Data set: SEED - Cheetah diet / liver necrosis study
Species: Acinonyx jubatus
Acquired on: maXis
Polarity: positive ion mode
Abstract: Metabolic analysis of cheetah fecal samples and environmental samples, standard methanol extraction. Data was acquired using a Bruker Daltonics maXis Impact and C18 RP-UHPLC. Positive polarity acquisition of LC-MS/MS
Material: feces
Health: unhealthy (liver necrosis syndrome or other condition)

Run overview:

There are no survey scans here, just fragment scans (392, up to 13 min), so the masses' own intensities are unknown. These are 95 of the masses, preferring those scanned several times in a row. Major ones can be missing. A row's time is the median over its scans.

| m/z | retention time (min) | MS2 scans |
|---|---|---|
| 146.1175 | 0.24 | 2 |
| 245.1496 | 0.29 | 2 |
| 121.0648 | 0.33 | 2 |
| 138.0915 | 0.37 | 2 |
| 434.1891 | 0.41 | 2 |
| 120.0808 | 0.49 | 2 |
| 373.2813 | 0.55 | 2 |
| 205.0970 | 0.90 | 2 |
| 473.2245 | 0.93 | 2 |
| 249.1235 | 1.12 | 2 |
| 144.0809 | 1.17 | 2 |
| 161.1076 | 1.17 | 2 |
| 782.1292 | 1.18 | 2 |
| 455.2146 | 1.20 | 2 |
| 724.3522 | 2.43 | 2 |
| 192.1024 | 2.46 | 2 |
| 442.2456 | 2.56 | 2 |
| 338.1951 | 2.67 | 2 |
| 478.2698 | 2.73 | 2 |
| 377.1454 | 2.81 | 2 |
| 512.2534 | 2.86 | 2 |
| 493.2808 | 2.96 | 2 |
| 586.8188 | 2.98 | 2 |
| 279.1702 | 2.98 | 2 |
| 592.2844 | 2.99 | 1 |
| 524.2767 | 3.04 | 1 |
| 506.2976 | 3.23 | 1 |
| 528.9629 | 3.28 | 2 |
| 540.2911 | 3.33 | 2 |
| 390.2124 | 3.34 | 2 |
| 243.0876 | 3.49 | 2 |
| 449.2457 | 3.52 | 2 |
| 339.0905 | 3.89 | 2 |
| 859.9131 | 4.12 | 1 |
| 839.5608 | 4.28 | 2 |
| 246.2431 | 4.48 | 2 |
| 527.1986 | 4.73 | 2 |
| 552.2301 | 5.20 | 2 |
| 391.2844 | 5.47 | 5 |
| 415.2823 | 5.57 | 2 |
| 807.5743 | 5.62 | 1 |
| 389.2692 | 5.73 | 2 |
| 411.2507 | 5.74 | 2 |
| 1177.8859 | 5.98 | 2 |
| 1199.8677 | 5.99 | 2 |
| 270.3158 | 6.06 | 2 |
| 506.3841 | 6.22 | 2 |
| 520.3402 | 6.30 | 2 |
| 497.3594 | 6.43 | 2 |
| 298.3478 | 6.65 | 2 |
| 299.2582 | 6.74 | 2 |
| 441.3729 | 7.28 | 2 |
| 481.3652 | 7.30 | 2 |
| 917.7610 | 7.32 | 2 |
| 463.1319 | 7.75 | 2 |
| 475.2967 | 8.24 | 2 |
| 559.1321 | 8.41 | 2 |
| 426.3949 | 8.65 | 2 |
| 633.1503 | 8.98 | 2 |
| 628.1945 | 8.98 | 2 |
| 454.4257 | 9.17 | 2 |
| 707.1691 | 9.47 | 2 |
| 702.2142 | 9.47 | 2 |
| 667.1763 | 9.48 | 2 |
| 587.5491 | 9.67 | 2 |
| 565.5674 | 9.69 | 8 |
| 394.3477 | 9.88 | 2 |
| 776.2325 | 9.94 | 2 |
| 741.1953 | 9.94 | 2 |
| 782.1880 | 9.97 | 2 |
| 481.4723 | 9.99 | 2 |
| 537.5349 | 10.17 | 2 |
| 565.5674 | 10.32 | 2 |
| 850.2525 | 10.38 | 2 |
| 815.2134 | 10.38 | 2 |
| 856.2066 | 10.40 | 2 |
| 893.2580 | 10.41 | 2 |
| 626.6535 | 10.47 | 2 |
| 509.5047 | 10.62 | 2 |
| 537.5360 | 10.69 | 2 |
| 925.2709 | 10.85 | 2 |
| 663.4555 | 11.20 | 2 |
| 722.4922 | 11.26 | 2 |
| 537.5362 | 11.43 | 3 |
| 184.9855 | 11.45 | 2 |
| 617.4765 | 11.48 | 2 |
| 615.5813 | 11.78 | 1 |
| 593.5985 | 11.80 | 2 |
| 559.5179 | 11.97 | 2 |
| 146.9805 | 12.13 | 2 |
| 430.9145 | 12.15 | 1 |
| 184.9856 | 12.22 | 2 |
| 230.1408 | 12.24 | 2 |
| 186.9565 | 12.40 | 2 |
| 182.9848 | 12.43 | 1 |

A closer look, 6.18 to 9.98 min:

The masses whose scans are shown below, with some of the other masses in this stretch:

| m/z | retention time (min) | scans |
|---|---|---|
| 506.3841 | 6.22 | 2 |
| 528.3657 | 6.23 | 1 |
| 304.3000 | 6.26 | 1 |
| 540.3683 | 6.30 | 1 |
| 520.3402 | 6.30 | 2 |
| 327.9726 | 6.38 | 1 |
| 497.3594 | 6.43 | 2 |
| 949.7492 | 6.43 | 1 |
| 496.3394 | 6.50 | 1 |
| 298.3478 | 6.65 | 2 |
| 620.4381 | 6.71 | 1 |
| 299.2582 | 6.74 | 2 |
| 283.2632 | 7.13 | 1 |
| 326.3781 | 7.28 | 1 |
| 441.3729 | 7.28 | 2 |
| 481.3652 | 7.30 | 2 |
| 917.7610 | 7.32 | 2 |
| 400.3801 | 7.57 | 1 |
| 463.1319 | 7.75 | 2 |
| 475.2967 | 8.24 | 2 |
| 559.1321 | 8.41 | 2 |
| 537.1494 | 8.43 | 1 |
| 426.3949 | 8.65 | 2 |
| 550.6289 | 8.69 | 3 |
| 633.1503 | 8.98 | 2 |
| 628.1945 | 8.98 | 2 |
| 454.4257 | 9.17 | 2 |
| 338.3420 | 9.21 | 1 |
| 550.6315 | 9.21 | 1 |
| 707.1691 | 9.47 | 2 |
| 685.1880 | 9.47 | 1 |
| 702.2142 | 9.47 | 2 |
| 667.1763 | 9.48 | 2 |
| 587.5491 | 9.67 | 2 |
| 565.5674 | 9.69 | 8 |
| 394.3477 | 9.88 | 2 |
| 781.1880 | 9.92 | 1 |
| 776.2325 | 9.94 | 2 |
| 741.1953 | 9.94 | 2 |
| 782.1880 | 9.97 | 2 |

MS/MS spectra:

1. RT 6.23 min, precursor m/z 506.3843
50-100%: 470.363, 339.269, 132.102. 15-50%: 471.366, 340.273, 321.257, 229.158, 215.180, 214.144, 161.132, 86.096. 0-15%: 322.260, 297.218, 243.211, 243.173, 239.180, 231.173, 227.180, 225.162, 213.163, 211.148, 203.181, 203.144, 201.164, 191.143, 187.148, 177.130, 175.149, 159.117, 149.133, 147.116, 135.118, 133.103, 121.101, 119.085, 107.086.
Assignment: [M+H]+ of C30H51NO5; probably leucinodeoxycholic acid, CC(C)CC(NC(=O)CCC(C)C1CCC2C3CCC4CC(O)CCC4(C)C3CC(O)C12C)C(=O)O or a near isomer. Likely class: Steroids and steroid derivatives.
Annotated peaks: 86.096 = C5H12N+; 107.086 = C8H11+; 119.085 = C9H11+; 121.101 = C9H13+; 132.102 = C6H14NO2+; 135.118 = C10H15+; 147.116 = C11H15+; 149.133 = C11H17+; 159.117 = C12H15+; 161.132 = C12H17+; 187.148 = C14H19+; 191.143 = C13H19O+; 201.164 = C15H21+; 203.144 = C14H19O+; 203.181 = C15H23+; 211.148 = C16H19+; 213.163 = C16H21+; 214.144 = C11H20NO3+; 215.180 = C16H23+; 227.180 = C17H23+; 229.158 = C16H21O+; 239.180 = C18H23+; 243.211 = C18H27+; 470.363 = C30H48NO3+ loss of 2 H2O

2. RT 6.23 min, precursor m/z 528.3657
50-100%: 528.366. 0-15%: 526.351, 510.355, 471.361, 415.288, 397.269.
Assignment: Appears at about the same time as scan 1, and the two masses fit one molecule, C30H51NO5, as [M+H]+ there and [M+Na]+ here. The ion is then C30H51NNaO5+.

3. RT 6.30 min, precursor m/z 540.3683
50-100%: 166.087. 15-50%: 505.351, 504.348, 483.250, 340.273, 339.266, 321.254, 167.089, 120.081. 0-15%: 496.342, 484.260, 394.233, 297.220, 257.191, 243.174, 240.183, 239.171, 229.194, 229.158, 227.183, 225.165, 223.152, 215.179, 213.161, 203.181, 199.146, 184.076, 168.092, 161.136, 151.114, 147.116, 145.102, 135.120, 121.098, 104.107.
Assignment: [M+H]+ of C33H49NO5; probably Phe-DCA, CC(CCC(=O)NC(Cc1ccccc1)C(=O)O)C1CCC2C3CCC4CC(O)CCC4(C)C3CC(O)C12C or a near isomer. Likely class: Steroids and steroid derivatives. This scan alone may not settle the call.
Annotated peaks: 104.107 = C5H14NO+; 120.081 = C8H10N+; 145.102 = C11H13+; 147.116 = C11H15+; 166.087 = C9H12NO2+; 184.076 = C12H10NO+; 215.179 = C16H23+; 229.158 = C16H21O+; 229.194 = C17H25+; 243.174 = C17H23O+; 257.191 = C18H25O+; 496.342 = C31H46NO4+ loss of C2H4O; 504.348 = C33H46NO3+ loss of 2 H2O
Structure candidates for C33H49NO5 [M+H]+, most likely first: Phe-DCA, CC(CCC(=O)NC(Cc1ccccc1)C(=O)O)C1CCC2C3CCC4CC(O)CCC4(C)C3CC(O)C12C (33%); Phenylalanine conjugated chenodeoxycholic acid, CC(CCC(=O)NC(Cc1ccccc1)C(=O)O)C1CCC2C3C(O)CC4CC(O)CCC4(C)C3CCC12C (8%); other (59%)

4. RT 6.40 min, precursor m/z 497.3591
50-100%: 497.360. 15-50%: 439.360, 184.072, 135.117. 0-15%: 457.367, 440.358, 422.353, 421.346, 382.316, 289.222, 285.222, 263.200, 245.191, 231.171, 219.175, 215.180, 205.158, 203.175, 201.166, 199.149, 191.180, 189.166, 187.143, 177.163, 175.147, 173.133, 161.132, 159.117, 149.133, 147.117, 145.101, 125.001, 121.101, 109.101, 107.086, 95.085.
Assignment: Fragments with one fitting formula: 173.133 C13H17+, 159.117 C12H15+, 149.133 C11H17+, 147.117 C11H15+, 145.101 C11H13+, 135.117 C10H15+, 109.101 C8H13+, 107.086 C8H11+, 95.085 C7H11+.

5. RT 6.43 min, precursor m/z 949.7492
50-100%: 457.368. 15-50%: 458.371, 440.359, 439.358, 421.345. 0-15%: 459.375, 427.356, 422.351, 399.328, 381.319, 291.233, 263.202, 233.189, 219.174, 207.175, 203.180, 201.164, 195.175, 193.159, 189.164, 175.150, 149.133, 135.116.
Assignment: Best ion formula, uncertain: C60H101O8+.
Annotated peaks: 135.116 = C10H15+; 149.133 = C11H17+; 189.164 = C14H21+; 193.159 = C13H21O+; 195.175 = C13H23O+; 201.164 = C15H21+; 203.180 = C15H23+; 207.175 = C14H23O+; 219.174 = C15H23O+; 233.189 = C16H25O+; 291.233 = C19H31O2+; 421.345 = C30H45O+; 427.356 = C29H47O2+; 439.358 = C30H47O2+; 457.368 = C30H49O3+

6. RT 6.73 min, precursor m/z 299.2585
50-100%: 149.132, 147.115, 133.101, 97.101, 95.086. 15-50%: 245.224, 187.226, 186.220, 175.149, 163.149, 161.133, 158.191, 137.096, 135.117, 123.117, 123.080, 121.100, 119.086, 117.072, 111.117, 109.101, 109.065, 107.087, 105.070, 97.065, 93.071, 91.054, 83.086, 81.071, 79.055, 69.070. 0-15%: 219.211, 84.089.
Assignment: Tentatively the lipid FA 16:1;O ethyl ester (C18H34O3, [M+H]+).
Annotated peaks: 69.070 = C5H9+; 79.055 = C6H7+; 83.086 = C6H11+; 91.054 = C7H7+; 95.086 = C7H11+; 97.065 = C6H9O+; 97.101 = C7H13+; 105.070 = C8H9+; 109.065 = C7H9O+; 109.101 = C8H13+ loss of C10H22O3; 111.117 = C8H15+ loss of C10H20O3; 119.086 = C9H11+; 123.080 = C8H11O+; 123.117 = C9H15+ loss of C9H20O3; 133.101 = C10H13+; 135.117 = C10H15+; 137.096 = C9H13O+; 149.132 = C11H17+; 161.133 = C12H17+; 163.149 = C12H19+; 219.211 = C16H27+

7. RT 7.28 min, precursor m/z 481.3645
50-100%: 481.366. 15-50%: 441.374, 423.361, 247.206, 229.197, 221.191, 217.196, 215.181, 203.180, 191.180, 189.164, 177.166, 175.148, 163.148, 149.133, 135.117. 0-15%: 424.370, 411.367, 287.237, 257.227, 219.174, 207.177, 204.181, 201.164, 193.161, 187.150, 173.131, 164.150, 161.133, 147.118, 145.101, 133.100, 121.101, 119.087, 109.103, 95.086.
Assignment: C30H50NaO3+; most likely C30H50O3 as [M+Na]+. No structure assigned.
Annotated peaks: 95.086 = C7H11+; 121.101 = C9H13+; 135.117 = C10H15+; 145.101 = C11H13+; 147.118 = C11H15+; 149.133 = C11H17+; 161.133 = C12H17+; 163.148 = C12H19+; 175.148 = C13H19+; 189.164 = C14H21+; 191.180 = C14H23+; 201.164 = C15H21+; 203.180 = C15H23+; 217.196 = C16H25+; 219.174 = C15H23O+; 221.191 = C15H25O+; 247.206 = C17H27O+; 257.227 = C19H29+; 287.237 = C20H31O+ loss of C10H19NaO2; 424.370 = C30H48O+•; 441.374 = C30H49O2+ loss of HNaO; 481.366 = precursor

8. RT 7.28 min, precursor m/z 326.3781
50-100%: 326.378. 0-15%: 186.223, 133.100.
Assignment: Composition C22H48N+; not identified further. This scan alone may not settle the call.

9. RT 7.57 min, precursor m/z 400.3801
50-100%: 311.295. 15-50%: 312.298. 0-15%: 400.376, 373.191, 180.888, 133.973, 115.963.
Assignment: Best ion formula, uncertain: C24H50NO3+. This scan alone may not settle the call.
Annotated peaks: 311.295 = C20H39O2+ loss of C4H11NO; 400.376 = precursor

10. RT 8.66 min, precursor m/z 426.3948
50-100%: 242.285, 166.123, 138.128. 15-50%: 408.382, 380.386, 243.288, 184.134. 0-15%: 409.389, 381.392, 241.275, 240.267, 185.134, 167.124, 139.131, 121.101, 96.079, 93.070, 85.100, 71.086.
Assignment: Candidate ion formulas, none certain: C26H52NO3+, score 0.97. The first would be C26H51NO3 as [M+H]+. If C26H52NO3+: fragment formulas: 242.285 C16H36N+, 184.134 C10H18NO2+, 166.123 C10H16NO+, 138.128 C9H16N+, 121.101 C9H13+, 93.070 C7H9+, 71.086 C5H11+.

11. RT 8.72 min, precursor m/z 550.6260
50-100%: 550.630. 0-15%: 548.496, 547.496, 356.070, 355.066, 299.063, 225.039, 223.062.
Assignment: Reads as siloxane background ion.

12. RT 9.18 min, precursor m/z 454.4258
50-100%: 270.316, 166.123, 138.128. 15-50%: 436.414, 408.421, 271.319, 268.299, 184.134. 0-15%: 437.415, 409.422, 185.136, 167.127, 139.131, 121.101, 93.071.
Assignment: [M+H]+ of C28H55NO3; a weak lead is 10-(octadecylamino)-10-oxodecanoic acid, CCCCCCCCCCCCCCCCCCNC(=O)CCCCCCCCC(=O)O or something close to it. Likely class: Fatty Acyls.
Annotated peaks: 121.101 = C9H13+; 138.128 = C9H16N+; 166.123 = C10H16NO+; 184.134 = C10H18NO2+; 268.299 = C18H38N+ loss of C10H18O3; 270.316 = C18H40N+ loss of C10H16O3; 408.421 = C27H54NO+ loss of CH2O2; 436.414 = C28H54NO2+ loss of H2O

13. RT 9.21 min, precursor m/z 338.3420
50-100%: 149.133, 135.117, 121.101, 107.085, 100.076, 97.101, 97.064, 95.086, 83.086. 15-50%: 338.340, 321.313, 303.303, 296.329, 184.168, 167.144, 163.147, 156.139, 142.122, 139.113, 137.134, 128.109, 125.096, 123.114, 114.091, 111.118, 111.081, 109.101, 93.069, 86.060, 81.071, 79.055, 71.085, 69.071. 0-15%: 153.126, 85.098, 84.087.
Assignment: C22H44NO+; most likely C22H43NO as [M+H]+. No structure assigned. Likely class: Fatty Acyls.
Annotated peaks: 69.071 = C5H9+; 71.085 = C5H11+; 81.071 = C6H9+; 83.086 = C6H11+; 86.060 = C4H8NO+; 93.069 = C7H9+; 95.086 = C7H11+; 97.064 = C6H9O+; 97.101 = C7H13+; 100.076 = C5H10NO+; 107.085 = C8H11+; 109.101 = C8H13+; 111.081 = C7H11O+; 114.091 = C6H12NO+; 121.101 = C9H13+; 125.096 = C8H13O+; 135.117 = C10H15+; 137.134 = C10H17+; 139.113 = C9H15O+ loss of C13H29N; 149.133 = C11H17+; 156.139 = C9H18NO+ loss of C13H26; 167.144 = C11H19O+ loss of C11H25N; 338.340 = precursor

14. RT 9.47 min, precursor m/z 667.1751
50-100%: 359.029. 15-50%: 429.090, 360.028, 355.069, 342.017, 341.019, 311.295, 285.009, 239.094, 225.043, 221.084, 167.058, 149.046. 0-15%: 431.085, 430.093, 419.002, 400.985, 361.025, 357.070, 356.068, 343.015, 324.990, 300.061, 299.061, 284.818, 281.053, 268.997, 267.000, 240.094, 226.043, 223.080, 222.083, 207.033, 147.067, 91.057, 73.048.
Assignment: Reads as siloxane background ion.

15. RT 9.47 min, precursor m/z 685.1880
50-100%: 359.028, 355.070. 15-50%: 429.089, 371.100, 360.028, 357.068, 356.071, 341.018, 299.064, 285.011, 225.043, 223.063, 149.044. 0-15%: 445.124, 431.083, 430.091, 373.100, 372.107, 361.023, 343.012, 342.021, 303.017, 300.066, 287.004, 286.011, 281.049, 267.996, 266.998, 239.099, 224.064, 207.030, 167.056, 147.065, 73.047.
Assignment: Reads as siloxane background ion.

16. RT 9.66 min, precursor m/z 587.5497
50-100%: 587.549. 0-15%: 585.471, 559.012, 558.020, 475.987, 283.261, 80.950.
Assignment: Composition C36H72N2NaO2+; not identified further. Another ion of the same compound would help confirm this.

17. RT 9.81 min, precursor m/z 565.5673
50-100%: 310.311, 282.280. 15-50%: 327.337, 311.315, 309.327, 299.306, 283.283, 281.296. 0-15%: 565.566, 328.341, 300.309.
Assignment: [M+H]+ of C36H72N2O2; probably N-[2-(hexadecanoylamino)ethyl]octadecanamide, CCCCCCCCCCCCCCCCCC(=O)NCCNC(=O)CCCCCCCCCCCCCCC or a near isomer. Likely class: Fatty Acyls.
Annotated peaks: 281.296 = C18H37N2+; 282.280 = C18H36NO+; 299.306 = C18H39N2O+; 309.327 = C20H41N2+; 310.311 = C20H40NO+; 327.337 = C20H43N2O+; 565.566 = precursor

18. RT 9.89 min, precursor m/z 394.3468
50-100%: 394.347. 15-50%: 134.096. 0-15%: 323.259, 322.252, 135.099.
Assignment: Likely DODPA, CC(C)(C)CC(C)(C)c1ccc(Nc2ccc(C(C)(C)CC(C)(C)C)cc2)cc1 (C28H43N, [M+H]+).

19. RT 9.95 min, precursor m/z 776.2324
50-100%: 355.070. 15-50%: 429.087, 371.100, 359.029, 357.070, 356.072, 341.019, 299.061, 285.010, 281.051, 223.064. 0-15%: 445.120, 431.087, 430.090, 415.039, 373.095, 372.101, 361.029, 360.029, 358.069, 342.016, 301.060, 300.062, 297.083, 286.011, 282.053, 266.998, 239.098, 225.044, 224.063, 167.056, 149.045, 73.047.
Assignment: Fragments with one fitting formula: 167.056 C6H7N4O2+, 149.045 C5H9O5+.

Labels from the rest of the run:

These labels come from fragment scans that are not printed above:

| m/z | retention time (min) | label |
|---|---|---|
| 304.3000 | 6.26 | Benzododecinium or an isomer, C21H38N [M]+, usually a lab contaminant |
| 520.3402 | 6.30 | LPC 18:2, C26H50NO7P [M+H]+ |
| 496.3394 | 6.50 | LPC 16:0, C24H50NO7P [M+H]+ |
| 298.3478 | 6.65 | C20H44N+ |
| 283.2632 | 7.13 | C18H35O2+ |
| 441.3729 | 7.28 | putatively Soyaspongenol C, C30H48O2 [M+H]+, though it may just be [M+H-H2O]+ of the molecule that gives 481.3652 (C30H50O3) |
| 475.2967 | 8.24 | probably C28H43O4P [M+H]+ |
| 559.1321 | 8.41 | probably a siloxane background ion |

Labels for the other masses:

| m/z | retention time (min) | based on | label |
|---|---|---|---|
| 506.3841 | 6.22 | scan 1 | likely leucinodeoxycholic acid or an isomer, C30H51NO5 [M+H]+ |
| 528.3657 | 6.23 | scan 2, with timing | probably [M+Na]+ of the molecule that gives 506.3841 (likely leucinodeoxycholic acid or an isomer) |
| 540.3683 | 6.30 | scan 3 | likely Phe-DCA or an isomer, C33H49NO5 [M+H]+ |
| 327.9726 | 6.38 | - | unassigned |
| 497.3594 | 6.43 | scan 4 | unassigned |
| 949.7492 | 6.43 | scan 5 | tentatively C60H101O8+ |
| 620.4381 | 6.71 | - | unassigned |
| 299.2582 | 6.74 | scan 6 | tentatively FA 16:1;O ethyl ester, C18H34O3 [M+H]+ |
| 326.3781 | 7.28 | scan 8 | probably C22H48N+ |
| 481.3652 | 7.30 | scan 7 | probably C30H50O3 [M+Na]+ |
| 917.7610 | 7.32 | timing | probably [2M+H]+ of the molecule that gives 481.3652 (C30H50O3) |
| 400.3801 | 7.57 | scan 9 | tentatively C24H50NO3+ |
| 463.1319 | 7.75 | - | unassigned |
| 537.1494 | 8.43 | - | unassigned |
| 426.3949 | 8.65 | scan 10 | unassigned |
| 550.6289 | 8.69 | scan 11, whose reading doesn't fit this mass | unassigned |
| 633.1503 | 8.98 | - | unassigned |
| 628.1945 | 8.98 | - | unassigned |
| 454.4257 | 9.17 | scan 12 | tentatively 10-(octadecylamino)-10-oxodecanoic acid or an isomer, C28H55NO3 [M+H]+, usually a lab contaminant |
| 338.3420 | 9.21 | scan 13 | probably C22H43NO [M+H]+ |
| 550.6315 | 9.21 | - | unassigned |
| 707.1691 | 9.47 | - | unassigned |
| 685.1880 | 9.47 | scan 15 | probably a siloxane background ion |
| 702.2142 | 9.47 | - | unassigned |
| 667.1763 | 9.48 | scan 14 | probably a siloxane background ion |
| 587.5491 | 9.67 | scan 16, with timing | probably [M+Na]+ of the molecule that gives 565.5674 (likely N-[2-(hexadecanoylamino)ethyl]octadecanamide or an isomer), usually a lab contaminant |
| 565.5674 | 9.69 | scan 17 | likely N-[2-(hexadecanoylamino)ethyl]octadecanamide or an isomer, C36H72N2O2 [M+H]+, usually a lab contaminant |
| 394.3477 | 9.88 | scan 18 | likely DODPA, C28H43N [M+H]+, usually a lab contaminant |
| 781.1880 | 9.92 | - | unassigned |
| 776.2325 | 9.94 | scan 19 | unassigned |
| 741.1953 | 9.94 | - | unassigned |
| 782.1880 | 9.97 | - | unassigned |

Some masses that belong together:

- At 6.22 min, 2 masses probably come from one molecule, likely leucinodeoxycholic acid or an isomer (C30H51NO5): 506.3841 [M+H]+ and 528.3657 [M+Na]+.
- At 7.30 min, 2 masses probably come from one molecule, C30H50O3: 481.3652 [M+Na]+ and 917.7610 [2M+H]+.
- At 9.69 min, 2 masses probably come from one molecule, likely N-[2-(hexadecanoylamino)ethyl]octadecanamide or an isomer (C36H72N2O2), usually a lab contaminant: 565.5674 [M+H]+ and 587.5491 [M+Na]+.